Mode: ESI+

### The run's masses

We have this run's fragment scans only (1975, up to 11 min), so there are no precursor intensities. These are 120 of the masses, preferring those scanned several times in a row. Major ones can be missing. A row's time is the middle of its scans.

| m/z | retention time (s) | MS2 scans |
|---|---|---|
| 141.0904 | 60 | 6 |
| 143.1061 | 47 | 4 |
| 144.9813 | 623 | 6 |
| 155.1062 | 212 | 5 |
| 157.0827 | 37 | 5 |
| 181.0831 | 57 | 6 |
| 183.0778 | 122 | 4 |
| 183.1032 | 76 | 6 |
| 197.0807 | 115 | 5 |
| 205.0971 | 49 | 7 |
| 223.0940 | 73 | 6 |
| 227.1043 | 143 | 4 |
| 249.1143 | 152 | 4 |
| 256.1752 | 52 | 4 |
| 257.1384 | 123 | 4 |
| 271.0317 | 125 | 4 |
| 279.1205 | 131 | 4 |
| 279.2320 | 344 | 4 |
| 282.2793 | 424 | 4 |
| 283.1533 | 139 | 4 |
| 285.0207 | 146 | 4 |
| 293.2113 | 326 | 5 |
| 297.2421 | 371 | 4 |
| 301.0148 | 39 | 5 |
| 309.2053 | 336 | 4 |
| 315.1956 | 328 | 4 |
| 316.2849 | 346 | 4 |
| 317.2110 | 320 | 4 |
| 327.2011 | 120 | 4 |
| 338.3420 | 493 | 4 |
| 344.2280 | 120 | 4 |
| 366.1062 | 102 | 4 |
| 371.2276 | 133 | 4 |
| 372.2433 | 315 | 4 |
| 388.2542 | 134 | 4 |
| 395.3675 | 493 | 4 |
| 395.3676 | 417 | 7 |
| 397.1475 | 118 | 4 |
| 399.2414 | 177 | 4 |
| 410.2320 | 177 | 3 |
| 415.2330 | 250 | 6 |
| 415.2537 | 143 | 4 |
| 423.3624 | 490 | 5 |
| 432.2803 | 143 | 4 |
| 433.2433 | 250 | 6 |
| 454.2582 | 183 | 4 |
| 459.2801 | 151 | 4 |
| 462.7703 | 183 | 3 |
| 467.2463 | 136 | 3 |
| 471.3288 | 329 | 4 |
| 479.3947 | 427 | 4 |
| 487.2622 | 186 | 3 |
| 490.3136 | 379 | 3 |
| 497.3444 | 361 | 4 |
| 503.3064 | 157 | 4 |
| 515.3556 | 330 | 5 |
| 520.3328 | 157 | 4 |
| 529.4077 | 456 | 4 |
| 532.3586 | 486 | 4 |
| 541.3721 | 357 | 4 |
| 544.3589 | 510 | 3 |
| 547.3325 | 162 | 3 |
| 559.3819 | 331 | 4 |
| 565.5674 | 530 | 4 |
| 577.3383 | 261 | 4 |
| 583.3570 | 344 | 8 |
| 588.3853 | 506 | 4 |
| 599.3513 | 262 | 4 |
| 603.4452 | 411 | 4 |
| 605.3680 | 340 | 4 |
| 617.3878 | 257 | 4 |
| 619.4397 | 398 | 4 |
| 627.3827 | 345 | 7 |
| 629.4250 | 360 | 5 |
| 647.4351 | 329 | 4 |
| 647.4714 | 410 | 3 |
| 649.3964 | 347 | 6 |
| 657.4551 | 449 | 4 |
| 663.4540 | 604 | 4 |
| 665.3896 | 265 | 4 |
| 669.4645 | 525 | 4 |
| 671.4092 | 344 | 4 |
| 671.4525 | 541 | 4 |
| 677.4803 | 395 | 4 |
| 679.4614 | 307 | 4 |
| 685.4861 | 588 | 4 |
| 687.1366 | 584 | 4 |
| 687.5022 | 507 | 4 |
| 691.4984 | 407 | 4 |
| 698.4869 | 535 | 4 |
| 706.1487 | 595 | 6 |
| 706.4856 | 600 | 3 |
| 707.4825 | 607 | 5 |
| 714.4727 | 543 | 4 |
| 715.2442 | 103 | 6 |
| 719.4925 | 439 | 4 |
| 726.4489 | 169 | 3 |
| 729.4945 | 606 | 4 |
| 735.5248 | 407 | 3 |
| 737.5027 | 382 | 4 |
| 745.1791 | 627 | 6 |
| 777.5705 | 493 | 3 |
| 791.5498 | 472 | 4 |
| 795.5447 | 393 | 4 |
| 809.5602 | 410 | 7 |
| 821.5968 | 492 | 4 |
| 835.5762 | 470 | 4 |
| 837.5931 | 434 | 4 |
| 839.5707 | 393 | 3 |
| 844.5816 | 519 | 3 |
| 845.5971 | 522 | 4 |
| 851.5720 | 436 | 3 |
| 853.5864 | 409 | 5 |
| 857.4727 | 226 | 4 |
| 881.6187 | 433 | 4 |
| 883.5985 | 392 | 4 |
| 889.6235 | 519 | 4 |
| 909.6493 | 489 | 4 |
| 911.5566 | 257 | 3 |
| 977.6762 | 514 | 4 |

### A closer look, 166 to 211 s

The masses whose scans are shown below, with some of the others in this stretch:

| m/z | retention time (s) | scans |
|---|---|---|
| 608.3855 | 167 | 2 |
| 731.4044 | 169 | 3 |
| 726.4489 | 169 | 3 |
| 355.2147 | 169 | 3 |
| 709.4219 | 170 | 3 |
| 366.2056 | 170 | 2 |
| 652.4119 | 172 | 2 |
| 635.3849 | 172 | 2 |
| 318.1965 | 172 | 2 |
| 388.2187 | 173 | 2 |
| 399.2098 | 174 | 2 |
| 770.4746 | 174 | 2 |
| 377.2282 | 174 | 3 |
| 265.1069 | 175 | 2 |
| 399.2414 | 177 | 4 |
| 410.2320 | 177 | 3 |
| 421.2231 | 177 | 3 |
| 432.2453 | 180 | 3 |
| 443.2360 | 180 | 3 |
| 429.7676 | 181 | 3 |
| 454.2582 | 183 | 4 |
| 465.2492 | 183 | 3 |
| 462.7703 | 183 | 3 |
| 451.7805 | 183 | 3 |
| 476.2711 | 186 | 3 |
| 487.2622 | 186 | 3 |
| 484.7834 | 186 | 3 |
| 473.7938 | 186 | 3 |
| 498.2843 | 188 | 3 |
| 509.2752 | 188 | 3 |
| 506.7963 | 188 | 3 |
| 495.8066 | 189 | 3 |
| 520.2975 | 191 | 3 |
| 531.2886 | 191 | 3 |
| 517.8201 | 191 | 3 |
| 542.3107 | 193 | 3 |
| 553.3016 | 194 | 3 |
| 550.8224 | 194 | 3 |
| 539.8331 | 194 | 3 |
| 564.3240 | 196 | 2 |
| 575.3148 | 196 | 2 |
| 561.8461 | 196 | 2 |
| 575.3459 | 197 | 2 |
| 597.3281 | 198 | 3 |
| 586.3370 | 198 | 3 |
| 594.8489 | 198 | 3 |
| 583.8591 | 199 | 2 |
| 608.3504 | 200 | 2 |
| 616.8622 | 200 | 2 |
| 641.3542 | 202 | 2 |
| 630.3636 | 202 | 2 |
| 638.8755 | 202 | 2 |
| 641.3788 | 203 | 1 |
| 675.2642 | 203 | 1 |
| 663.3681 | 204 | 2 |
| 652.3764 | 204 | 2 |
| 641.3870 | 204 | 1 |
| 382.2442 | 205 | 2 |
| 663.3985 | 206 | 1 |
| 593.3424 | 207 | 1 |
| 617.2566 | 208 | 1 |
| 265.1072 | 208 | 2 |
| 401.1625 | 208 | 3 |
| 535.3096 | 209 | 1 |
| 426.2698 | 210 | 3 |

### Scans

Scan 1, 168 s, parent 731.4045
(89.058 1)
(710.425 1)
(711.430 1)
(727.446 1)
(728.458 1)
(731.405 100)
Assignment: Best ion formula, uncertain: C31H64NaO17+. This ion alone may not settle the call.

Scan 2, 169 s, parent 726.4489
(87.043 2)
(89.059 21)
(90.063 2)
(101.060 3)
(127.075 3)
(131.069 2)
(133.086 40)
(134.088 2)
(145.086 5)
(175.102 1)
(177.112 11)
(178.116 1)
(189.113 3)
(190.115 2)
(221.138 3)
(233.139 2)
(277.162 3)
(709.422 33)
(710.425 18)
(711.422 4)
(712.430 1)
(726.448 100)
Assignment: Likely formula C31H64O17 ([M+NH4]+, ion C31H68NO17+). (p = 0.81).
Candidates for C31H64O17 [M+NH4]+, with the chance of each: OCCOCCOCCOCCOCCOCCOCCOCC(O)COCCOCCOCCOCCOCCOCCOCCO (in silico) (0.10); something else (0.90)
Assigned peaks: 87.043 = C4H7O2+; 89.059 = C4H9O2+; 101.060 = C5H9O2+; 127.075 = C7H11O2+; 131.069 = C6H11O3+; 133.086 = C6H13O3+; 145.086 = C7H13O3+; 177.112 = C8H17O4+; 221.138 = C10H21O5+; 709.422 = C31H65O17+ (loss of NH3); 726.448 = precursor

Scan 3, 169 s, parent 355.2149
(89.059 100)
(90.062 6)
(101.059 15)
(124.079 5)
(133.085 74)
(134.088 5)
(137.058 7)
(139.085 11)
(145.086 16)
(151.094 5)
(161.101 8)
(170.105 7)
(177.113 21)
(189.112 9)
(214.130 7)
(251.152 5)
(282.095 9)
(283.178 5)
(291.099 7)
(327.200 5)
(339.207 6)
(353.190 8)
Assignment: By mass alone: 145.086 C7H13O3+, 133.085 C6H13O3+, 89.059 C4H9O2+. No formula scored well. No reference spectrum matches.

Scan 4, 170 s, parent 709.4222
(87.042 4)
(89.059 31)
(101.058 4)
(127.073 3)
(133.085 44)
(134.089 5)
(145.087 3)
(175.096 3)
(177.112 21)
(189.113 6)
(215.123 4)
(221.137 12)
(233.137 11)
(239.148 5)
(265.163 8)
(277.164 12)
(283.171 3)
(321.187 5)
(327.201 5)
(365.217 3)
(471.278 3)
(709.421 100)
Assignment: Appears at about the same time as scan 2, and the two masses fit one molecule, C31H64O17, as [M+NH4]+ there and [M+H]+ here. The ion is then C31H65O17+.
Assigned peaks: 89.059 = C4H9O2+; 101.058 = C5H9O2+; 133.085 = C6H13O3+; 175.096 = C8H15O4+; 177.112 = C8H17O4+; 221.137 = C10H21O5+; 233.137 = C11H21O5+; 239.148 = C10H23O6+; 265.163 = C12H25O6+; 277.164 = C13H25O6+; 327.201 = C14H31O8+; 365.217 = C17H33O8+; 471.278 = C21H43O11+; 709.421 = precursor

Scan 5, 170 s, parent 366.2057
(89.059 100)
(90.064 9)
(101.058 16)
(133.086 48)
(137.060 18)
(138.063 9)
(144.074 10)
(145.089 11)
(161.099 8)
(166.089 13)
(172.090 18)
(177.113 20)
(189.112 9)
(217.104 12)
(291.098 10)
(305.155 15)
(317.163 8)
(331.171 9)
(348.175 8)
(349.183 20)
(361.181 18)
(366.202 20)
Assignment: By mass alone: 133.086 C6H13O3+, 89.059 C4H9O2+. Formula candidates: C15H32N3O5S+, score 0.23. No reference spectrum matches.

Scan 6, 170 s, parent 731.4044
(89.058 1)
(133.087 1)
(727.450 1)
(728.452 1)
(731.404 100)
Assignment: Comes out with scan 2, and together they fit one molecule, C31H64O17, as [M+NH4]+ there and [M+Na]+ here. That would make the ion C31H64NaO17+.

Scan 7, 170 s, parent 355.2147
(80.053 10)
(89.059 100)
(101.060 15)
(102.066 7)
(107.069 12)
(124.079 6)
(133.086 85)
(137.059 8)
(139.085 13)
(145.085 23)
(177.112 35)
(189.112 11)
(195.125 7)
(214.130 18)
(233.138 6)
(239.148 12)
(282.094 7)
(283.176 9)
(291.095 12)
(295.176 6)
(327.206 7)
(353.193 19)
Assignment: By mass alone: 133.086 C6H13O3+, 107.069 C4H11O3+, 101.060 C5H9O2+, 89.059 C4H9O2+. No formula scored well. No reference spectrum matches.

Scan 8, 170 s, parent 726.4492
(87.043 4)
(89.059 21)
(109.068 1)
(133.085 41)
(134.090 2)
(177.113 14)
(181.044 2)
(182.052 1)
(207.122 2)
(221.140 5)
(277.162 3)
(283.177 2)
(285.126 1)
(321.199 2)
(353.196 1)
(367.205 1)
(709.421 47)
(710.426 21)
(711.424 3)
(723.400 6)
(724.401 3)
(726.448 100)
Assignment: Likely formula C31H64O17 ([M+NH4]+, ion C31H68NO17+). (p = 0.79).
Candidates for C31H64O17 [M+NH4]+, with the chance of each: OCCOCCOCCOCCOCCOCCOCCOCC(O)COCCOCCOCCOCCOCCOCCOCCO (in silico) (0.10); something else (0.90)
Assigned peaks: 87.043 = C4H7O2+; 89.059 = C4H9O2+; 133.085 = C6H13O3+; 277.162 = C13H25O6+; 709.421 = C31H65O17+ (loss of NH3); 726.448 = precursor

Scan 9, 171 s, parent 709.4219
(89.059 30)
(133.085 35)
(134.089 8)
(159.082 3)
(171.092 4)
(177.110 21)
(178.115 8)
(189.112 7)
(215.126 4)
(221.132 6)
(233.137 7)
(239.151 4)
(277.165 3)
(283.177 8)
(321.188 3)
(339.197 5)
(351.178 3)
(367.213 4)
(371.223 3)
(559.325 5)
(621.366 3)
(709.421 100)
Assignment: Elutes with scan 2, and the two masses fit one molecule, C31H64O17, as [M+NH4]+ there and [M+H]+ here. The ion is then C31H65O17+.
Assigned peaks: 89.059 = C4H9O2+; 133.085 = C6H13O3+; 189.112 = C9H17O4+; 215.126 = C11H19O4+; 221.132 = C17H17+; 233.137 = C11H21O5+; 321.188 = C15H29O7+; 351.178 = C19H27O6+; 621.366 = C27H57O15+ (loss of C4H8O2); 709.421 = precursor

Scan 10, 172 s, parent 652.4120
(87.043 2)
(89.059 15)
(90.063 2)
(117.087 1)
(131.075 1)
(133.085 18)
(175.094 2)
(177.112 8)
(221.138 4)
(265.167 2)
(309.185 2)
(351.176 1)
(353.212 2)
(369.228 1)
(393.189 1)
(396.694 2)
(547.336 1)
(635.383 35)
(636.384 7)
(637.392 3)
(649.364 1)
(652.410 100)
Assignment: [M+NH4]+ of C28H58O15, probably HO-PEG14-OH, OCCOCCOCCOCCOCCOCCOCCOCCOCCOCCOCCOCCOCCOCCO. (p = 0.81). Class: Organooxygen compounds.
Candidates for C28H58O15 [M+NH4]+, with the chance of each: HO-PEG14-OH, OCCOCCOCCOCCOCCOCCOCCOCCOCCOCCOCCOCCOCCOCCO (0.81); something else (0.19)
Assigned peaks: 87.043 = C4H7O2+; 89.059 = C4H9O2+ from *CCOCCO; 133.085 = C6H13O3+ from *CCOCCOCCO; 177.112 = C8H17O4+ from *CCOCCOCCOCCO; 221.138 = C10H21O5+ from *CCOCCOCCOCCOCCO; 309.185 = C21H25O2+; 635.383 = C28H59O15+ (loss of NH3); 652.410 = precursor

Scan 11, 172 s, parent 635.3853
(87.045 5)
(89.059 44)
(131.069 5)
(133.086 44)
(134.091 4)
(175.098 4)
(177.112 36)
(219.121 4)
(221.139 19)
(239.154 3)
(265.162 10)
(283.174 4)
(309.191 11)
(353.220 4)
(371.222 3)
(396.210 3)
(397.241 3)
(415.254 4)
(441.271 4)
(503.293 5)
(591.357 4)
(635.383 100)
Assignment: Comes out with scan 10, and the two masses fit one molecule, C28H58O15, as [M+NH4]+ there and [M+H]+ here. Tentatively HO-PEG14-OH, OCCOCCOCCOCCOCCOCCOCCOCCOCCOCCOCCOCCOCCOCCO (C28H58O15, [M+H]+). (p = 0.66). Class: Organooxygen compounds.
Candidates for C28H58O15 [M+H]+, with the chance of each: HO-PEG14-OH, OCCOCCOCCOCCOCCOCCOCCOCCOCCOCCOCCOCCOCCOCCO (0.66); something else (0.34)
Assigned peaks: 89.059 = C4H9O2+; 131.069 = C6H11O3+; 133.086 = C6H13O3+; 177.112 = C8H17O4+; 265.162 = C12H25O6+; 283.174 = C12H27O7+; 309.191 = C14H29O7+; 397.241 = C18H37O9+; 591.357 = C26H55O14+ (loss of C2H4O); 635.383 = precursor

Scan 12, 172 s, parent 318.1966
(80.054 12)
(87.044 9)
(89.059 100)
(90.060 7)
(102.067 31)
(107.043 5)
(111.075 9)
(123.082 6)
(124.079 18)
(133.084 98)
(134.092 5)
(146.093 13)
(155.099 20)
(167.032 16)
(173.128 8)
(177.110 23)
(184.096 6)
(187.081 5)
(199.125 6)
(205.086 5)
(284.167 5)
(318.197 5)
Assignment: By mass alone: 173.128 C8H17N2O2+, 89.059 C4H9O2+, 87.044 C4H7O2+. No formula scored well. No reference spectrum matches.

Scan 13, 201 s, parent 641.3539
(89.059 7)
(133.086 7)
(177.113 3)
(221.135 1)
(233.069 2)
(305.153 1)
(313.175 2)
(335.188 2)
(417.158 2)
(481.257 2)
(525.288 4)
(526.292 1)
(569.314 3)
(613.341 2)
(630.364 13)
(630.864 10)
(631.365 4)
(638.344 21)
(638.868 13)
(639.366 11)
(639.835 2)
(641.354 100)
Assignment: By mass alone: 133.086 C6H13O3+, 89.059 C4H9O2+. No formula scored well. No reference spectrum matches.

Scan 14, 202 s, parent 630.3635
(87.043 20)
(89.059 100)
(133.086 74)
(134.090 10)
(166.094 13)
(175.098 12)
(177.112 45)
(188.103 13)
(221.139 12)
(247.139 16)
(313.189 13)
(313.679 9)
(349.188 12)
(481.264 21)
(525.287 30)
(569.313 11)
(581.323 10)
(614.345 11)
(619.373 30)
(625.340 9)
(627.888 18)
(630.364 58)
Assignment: By mass alone: 133.086 C6H13O3+, 89.059 C4H9O2+, 87.043 C4H7O2+. No formula scored well. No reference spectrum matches.

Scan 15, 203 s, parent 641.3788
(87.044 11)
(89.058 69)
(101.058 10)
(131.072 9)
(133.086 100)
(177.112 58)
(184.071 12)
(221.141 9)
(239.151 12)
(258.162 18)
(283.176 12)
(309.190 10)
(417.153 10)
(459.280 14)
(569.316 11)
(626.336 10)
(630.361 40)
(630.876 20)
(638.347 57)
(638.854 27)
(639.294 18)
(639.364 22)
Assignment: By mass alone: 133.086 C6H13O3+, 87.044 C4H7O2+. No formula scored well. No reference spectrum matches.

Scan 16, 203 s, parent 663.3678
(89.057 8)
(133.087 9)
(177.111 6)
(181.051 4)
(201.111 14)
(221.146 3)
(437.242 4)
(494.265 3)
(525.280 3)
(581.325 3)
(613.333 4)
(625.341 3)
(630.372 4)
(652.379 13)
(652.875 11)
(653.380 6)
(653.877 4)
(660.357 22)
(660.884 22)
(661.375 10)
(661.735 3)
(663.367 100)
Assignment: Best ion formula, uncertain: C34H56NaO11+. This ion alone may not settle the call.

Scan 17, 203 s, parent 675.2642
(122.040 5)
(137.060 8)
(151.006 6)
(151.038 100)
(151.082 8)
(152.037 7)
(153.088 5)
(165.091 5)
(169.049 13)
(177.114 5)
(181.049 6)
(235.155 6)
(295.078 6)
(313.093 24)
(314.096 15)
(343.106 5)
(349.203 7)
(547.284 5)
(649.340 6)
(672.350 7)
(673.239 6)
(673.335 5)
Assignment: Best ion formula, uncertain: C34H43O14+. A better scan would help confirm this. (p = 0.85).
Candidates for C34H42O14 [M+H]+, with the chance of each: COc1cc(CC(CO)C(CO)Cc2ccc(OC3OC(COC(=O)c4ccc(O)c(OC)c4)C(O)C(O)C3O)c(OC)c2)ccc1O (0.15); something else (0.85)
Assigned peaks: 137.060 = C8H9O2+; 151.038 = C8H7O3+; 165.091 = C10H13O2+; 169.049 = C8H9O4+; 181.049 = C9H9O4+

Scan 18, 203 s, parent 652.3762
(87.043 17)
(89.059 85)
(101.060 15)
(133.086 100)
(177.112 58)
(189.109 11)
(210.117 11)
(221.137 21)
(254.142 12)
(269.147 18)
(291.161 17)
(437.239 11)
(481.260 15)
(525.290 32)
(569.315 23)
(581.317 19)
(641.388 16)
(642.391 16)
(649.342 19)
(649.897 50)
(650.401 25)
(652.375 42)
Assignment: By mass alone: 133.086 C6H13O3+, 101.060 C5H9O2+, 89.059 C4H9O2+, 87.043 C4H7O2+. No formula scored well. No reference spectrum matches.

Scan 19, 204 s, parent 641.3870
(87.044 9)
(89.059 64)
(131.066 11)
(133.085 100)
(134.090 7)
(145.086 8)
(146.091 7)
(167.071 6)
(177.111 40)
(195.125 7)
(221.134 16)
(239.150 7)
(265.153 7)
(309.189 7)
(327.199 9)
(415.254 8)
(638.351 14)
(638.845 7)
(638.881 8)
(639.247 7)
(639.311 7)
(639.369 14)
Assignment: Best ion formula, uncertain: C34H57O11+. A better scan would help confirm this. (p = 0.81).
Assigned peaks: 87.044 = C4H7O2+; 89.059 = C4H9O2+; 133.085 = C6H13O3+; 177.111 = C8H17O4+; 309.189 = C14H29O7+; 327.199 = C14H31O8+

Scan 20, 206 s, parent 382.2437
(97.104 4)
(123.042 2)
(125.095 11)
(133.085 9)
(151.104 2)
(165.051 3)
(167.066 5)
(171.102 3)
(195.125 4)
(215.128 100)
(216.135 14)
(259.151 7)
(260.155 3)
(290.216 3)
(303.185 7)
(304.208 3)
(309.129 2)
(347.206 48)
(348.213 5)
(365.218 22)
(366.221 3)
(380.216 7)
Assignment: Likely formula C17H32O8 ([M+NH4]+, ion C17H36NO8+). Much of the strong signal is not assigned to this ion.

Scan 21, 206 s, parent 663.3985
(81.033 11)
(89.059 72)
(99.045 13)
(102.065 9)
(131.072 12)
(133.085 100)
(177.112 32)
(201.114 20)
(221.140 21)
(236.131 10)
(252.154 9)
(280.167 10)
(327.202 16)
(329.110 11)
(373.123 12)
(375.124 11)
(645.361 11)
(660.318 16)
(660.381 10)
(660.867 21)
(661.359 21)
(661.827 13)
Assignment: [M+H]+ of C30H62O13S; a weak lead is CCCCCCCCCCCCOCCOCCOCCOCCOCCOCCOCCOCCOCCOS(=O)(=O)O or something close to it. A better scan would help confirm this. (p = 0.65).
Assigned peaks: 81.033 = C5H5O+; 89.059 = C4H9O2+; 133.085 = C6H13O3+; 177.112 = C8H17O4+

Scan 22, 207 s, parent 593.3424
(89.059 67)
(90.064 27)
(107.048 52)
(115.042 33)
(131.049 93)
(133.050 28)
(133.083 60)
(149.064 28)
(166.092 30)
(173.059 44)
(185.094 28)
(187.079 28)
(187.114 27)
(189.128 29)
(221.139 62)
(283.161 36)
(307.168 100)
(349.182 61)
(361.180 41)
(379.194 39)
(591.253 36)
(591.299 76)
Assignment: By mass alone: 133.050 C6H5N4+, 89.059 C4H9O2+. No formula scored well. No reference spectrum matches.

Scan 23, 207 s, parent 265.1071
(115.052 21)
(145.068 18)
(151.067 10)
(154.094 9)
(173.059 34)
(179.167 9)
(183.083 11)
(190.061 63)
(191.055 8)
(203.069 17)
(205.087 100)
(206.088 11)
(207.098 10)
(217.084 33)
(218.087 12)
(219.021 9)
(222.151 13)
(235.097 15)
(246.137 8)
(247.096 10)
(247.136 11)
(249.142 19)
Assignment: Best ion formula, uncertain: C14H17O5+.

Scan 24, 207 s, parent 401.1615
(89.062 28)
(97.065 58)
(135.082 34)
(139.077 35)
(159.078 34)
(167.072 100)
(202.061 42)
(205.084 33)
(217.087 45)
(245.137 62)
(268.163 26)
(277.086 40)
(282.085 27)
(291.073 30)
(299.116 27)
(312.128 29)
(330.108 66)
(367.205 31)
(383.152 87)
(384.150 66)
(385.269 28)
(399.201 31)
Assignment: Best ion formula, uncertain: C22H25O7+. A better scan would help confirm this.

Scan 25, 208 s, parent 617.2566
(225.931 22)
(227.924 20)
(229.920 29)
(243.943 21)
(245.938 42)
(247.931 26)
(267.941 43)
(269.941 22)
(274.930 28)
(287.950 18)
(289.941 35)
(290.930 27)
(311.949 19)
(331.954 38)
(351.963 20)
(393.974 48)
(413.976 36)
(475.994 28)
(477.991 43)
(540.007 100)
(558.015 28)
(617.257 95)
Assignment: Best ion formula, uncertain: C30H42NaO12+. A better scan would help confirm this. Much of the strong signal is not assigned to this ion.

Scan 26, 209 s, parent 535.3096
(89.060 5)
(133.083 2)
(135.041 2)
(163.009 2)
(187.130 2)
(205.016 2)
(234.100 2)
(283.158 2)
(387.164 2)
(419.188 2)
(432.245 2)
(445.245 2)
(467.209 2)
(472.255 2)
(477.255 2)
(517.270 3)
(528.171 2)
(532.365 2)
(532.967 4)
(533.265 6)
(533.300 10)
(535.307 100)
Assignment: By mass alone: 89.060 C4H9O2+. No formula scored well. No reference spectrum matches.

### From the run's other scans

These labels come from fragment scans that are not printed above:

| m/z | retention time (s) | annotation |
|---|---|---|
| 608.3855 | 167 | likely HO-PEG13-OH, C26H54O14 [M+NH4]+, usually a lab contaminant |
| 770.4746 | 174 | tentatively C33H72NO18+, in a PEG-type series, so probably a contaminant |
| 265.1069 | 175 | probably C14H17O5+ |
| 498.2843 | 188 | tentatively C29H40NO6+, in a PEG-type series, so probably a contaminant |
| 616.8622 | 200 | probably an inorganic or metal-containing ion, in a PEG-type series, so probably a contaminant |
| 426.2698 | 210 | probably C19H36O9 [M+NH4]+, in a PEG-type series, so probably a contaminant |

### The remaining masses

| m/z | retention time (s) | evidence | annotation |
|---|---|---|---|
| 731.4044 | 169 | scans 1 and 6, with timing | probably [M+Na]+ of the molecule that gives 709.4219 (C31H64O17), in a PEG-type series, so probably a contaminant |
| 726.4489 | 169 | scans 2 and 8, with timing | probably [M+NH4]+ of the molecule that gives 709.4219 (C31H64O17), in a PEG-type series, so probably a contaminant |
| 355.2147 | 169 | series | probably a PEG-type polymer or detergent, in a series 44.026 Da apart in neutral mass |
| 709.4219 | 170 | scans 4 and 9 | probably C31H64O17 [M+H]+, in a PEG-type series, so probably a contaminant |
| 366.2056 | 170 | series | probably a PEG-type polymer or detergent, in a series 44.026 Da apart in neutral mass |
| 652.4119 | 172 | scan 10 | likely HO-PEG14-OH, C28H58O15 [M+NH4]+, usually a lab contaminant |
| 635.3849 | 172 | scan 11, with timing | probably [M+H]+ of the molecule that gives 652.4119 (likely HO-PEG14-OH), usually a lab contaminant |
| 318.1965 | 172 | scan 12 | unlabelled |
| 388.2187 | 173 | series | probably a PEG-type polymer or detergent, in a series 44.026 Da apart in neutral mass |
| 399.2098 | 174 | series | probably a PEG-type polymer or detergent, in a series 44.026 Da apart in neutral mass |
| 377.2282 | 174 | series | probably a PEG-type polymer or detergent, in a series 44.026 Da apart in neutral mass |
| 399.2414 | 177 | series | probably a PEG-type polymer or detergent, in a series 44.026 Da apart in neutral mass |
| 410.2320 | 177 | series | probably a PEG-type polymer or detergent, in a series 44.026 Da apart in neutral mass |
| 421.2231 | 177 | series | probably a PEG-type polymer or detergent, in a series 44.026 Da apart in neutral mass |
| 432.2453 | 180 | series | probably a PEG-type polymer or detergent, in a series 44.026 Da apart in neutral mass |
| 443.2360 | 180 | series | probably a PEG-type polymer or detergent, in a series 44.026 Da apart in neutral mass |
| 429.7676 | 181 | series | probably a PEG-type polymer or detergent, in a series 44.026 Da apart in neutral mass |
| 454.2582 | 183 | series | probably a PEG-type polymer or detergent, in a series 44.026 Da apart in neutral mass |
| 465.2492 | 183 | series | probably a PEG-type polymer or detergent, in a series 44.026 Da apart in neutral mass |
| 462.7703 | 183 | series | probably a PEG-type polymer or detergent, in a series 44.026 Da apart in neutral mass |
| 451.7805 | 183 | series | probably a PEG-type polymer or detergent, in a series 44.026 Da apart in neutral mass |
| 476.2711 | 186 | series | probably a PEG-type polymer or detergent, in a series 44.026 Da apart in neutral mass |
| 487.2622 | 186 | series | probably a PEG-type polymer or detergent, in a series 44.026 Da apart in neutral mass |
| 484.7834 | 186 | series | probably a PEG-type polymer or detergent, in a series 44.026 Da apart in neutral mass |
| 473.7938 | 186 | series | probably a PEG-type polymer or detergent, in a series 44.026 Da apart in neutral mass |
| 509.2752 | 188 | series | probably a PEG-type polymer or detergent, in a series 44.026 Da apart in neutral mass |
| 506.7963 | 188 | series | probably a PEG-type polymer or detergent, in a series 44.026 Da apart in neutral mass |
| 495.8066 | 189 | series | probably a PEG-type polymer or detergent, in a series 44.026 Da apart in neutral mass |
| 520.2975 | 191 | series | probably a PEG-type polymer or detergent, in a series 44.026 Da apart in neutral mass |
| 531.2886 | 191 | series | probably a PEG-type polymer or detergent, in a series 44.026 Da apart in neutral mass |
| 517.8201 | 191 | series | probably a PEG-type polymer or detergent, in a series 44.026 Da apart in neutral mass |
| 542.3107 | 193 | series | probably a PEG-type polymer or detergent, in a series 44.026 Da apart in neutral mass |
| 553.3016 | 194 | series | probably a PEG-type polymer or detergent, in a series 44.026 Da apart in neutral mass |
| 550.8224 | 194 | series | probably a PEG-type polymer or detergent, in a series 44.026 Da apart in neutral mass |
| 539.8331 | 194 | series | probably a PEG-type polymer or detergent, in a series 44.026 Da apart in neutral mass |
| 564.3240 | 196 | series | probably a PEG-type polymer or detergent, in a series 44.026 Da apart in neutral mass |
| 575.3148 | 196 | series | probably a PEG-type polymer or detergent, in a series 44.026 Da apart in neutral mass |
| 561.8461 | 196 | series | probably a PEG-type polymer or detergent, in a series 44.026 Da apart in neutral mass |
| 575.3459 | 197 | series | probably a PEG-type polymer or detergent, in a series 44.026 Da apart in neutral mass |
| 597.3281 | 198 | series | probably a PEG-type polymer or detergent, in a series 44.026 Da apart in neutral mass |
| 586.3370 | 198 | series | probably a PEG-type polymer or detergent, in a series 44.026 Da apart in neutral mass |
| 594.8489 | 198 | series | probably a PEG-type polymer or detergent, in a series 44.026 Da apart in neutral mass |
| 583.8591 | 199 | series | probably a PEG-type polymer or detergent, in a series 44.026 Da apart in neutral mass |
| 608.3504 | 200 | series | probably a PEG-type polymer or detergent, in a series 44.026 Da apart in neutral mass |
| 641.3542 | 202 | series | probably a PEG-type polymer or detergent, in a series 44.026 Da apart in neutral mass |
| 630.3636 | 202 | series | probably a PEG-type polymer or detergent, in a series 44.026 Da apart in neutral mass |
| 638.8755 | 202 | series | probably a PEG-type polymer or detergent, in a series 44.026 Da apart in neutral mass |
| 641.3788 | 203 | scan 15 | unlabelled |
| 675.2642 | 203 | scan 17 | tentatively C34H43O14+ |
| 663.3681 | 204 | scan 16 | tentatively C34H56NaO11+, in a PEG-type series, so probably a contaminant |
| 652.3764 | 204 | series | probably a PEG-type polymer or detergent, in a series 44.026 Da apart in neutral mass |
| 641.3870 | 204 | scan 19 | tentatively C34H57O11+, in a PEG-type series, so probably a contaminant |
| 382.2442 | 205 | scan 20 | probably C17H32O8 [M+NH4]+ (the spectrum may be mixed), in a PEG-type series, so probably a contaminant |
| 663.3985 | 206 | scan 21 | tentatively CCCCCCCCCCCCOCCOCCOCCOCCOCCOCCOCCOCCOCCOS(=O)(=O)O or an isomer, C30H62O13S [M+H]+, usually a lab contaminant |
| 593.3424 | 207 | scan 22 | unlabelled |
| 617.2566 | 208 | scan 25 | tentatively C30H42NaO12+ (the spectrum may be mixed) |
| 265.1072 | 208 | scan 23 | tentatively C14H17O5+ |
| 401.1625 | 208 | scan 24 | tentatively C22H25O7+ |
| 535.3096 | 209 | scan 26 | unlabelled |

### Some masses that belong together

- At 170 s, 3 masses probably come from one molecule, C31H64O17, in a PEG-type series, so probably a contaminant: 709.4219 [M+H]+, 731.4044 [M+Na]+ and 726.4489 [M+NH4]+.
- At 172 s, 2 masses probably come from one molecule, likely HO-PEG14-OH (C28H58O15), usually a lab contaminant: 652.4119 [M+NH4]+ and 635.3849 [M+H]+.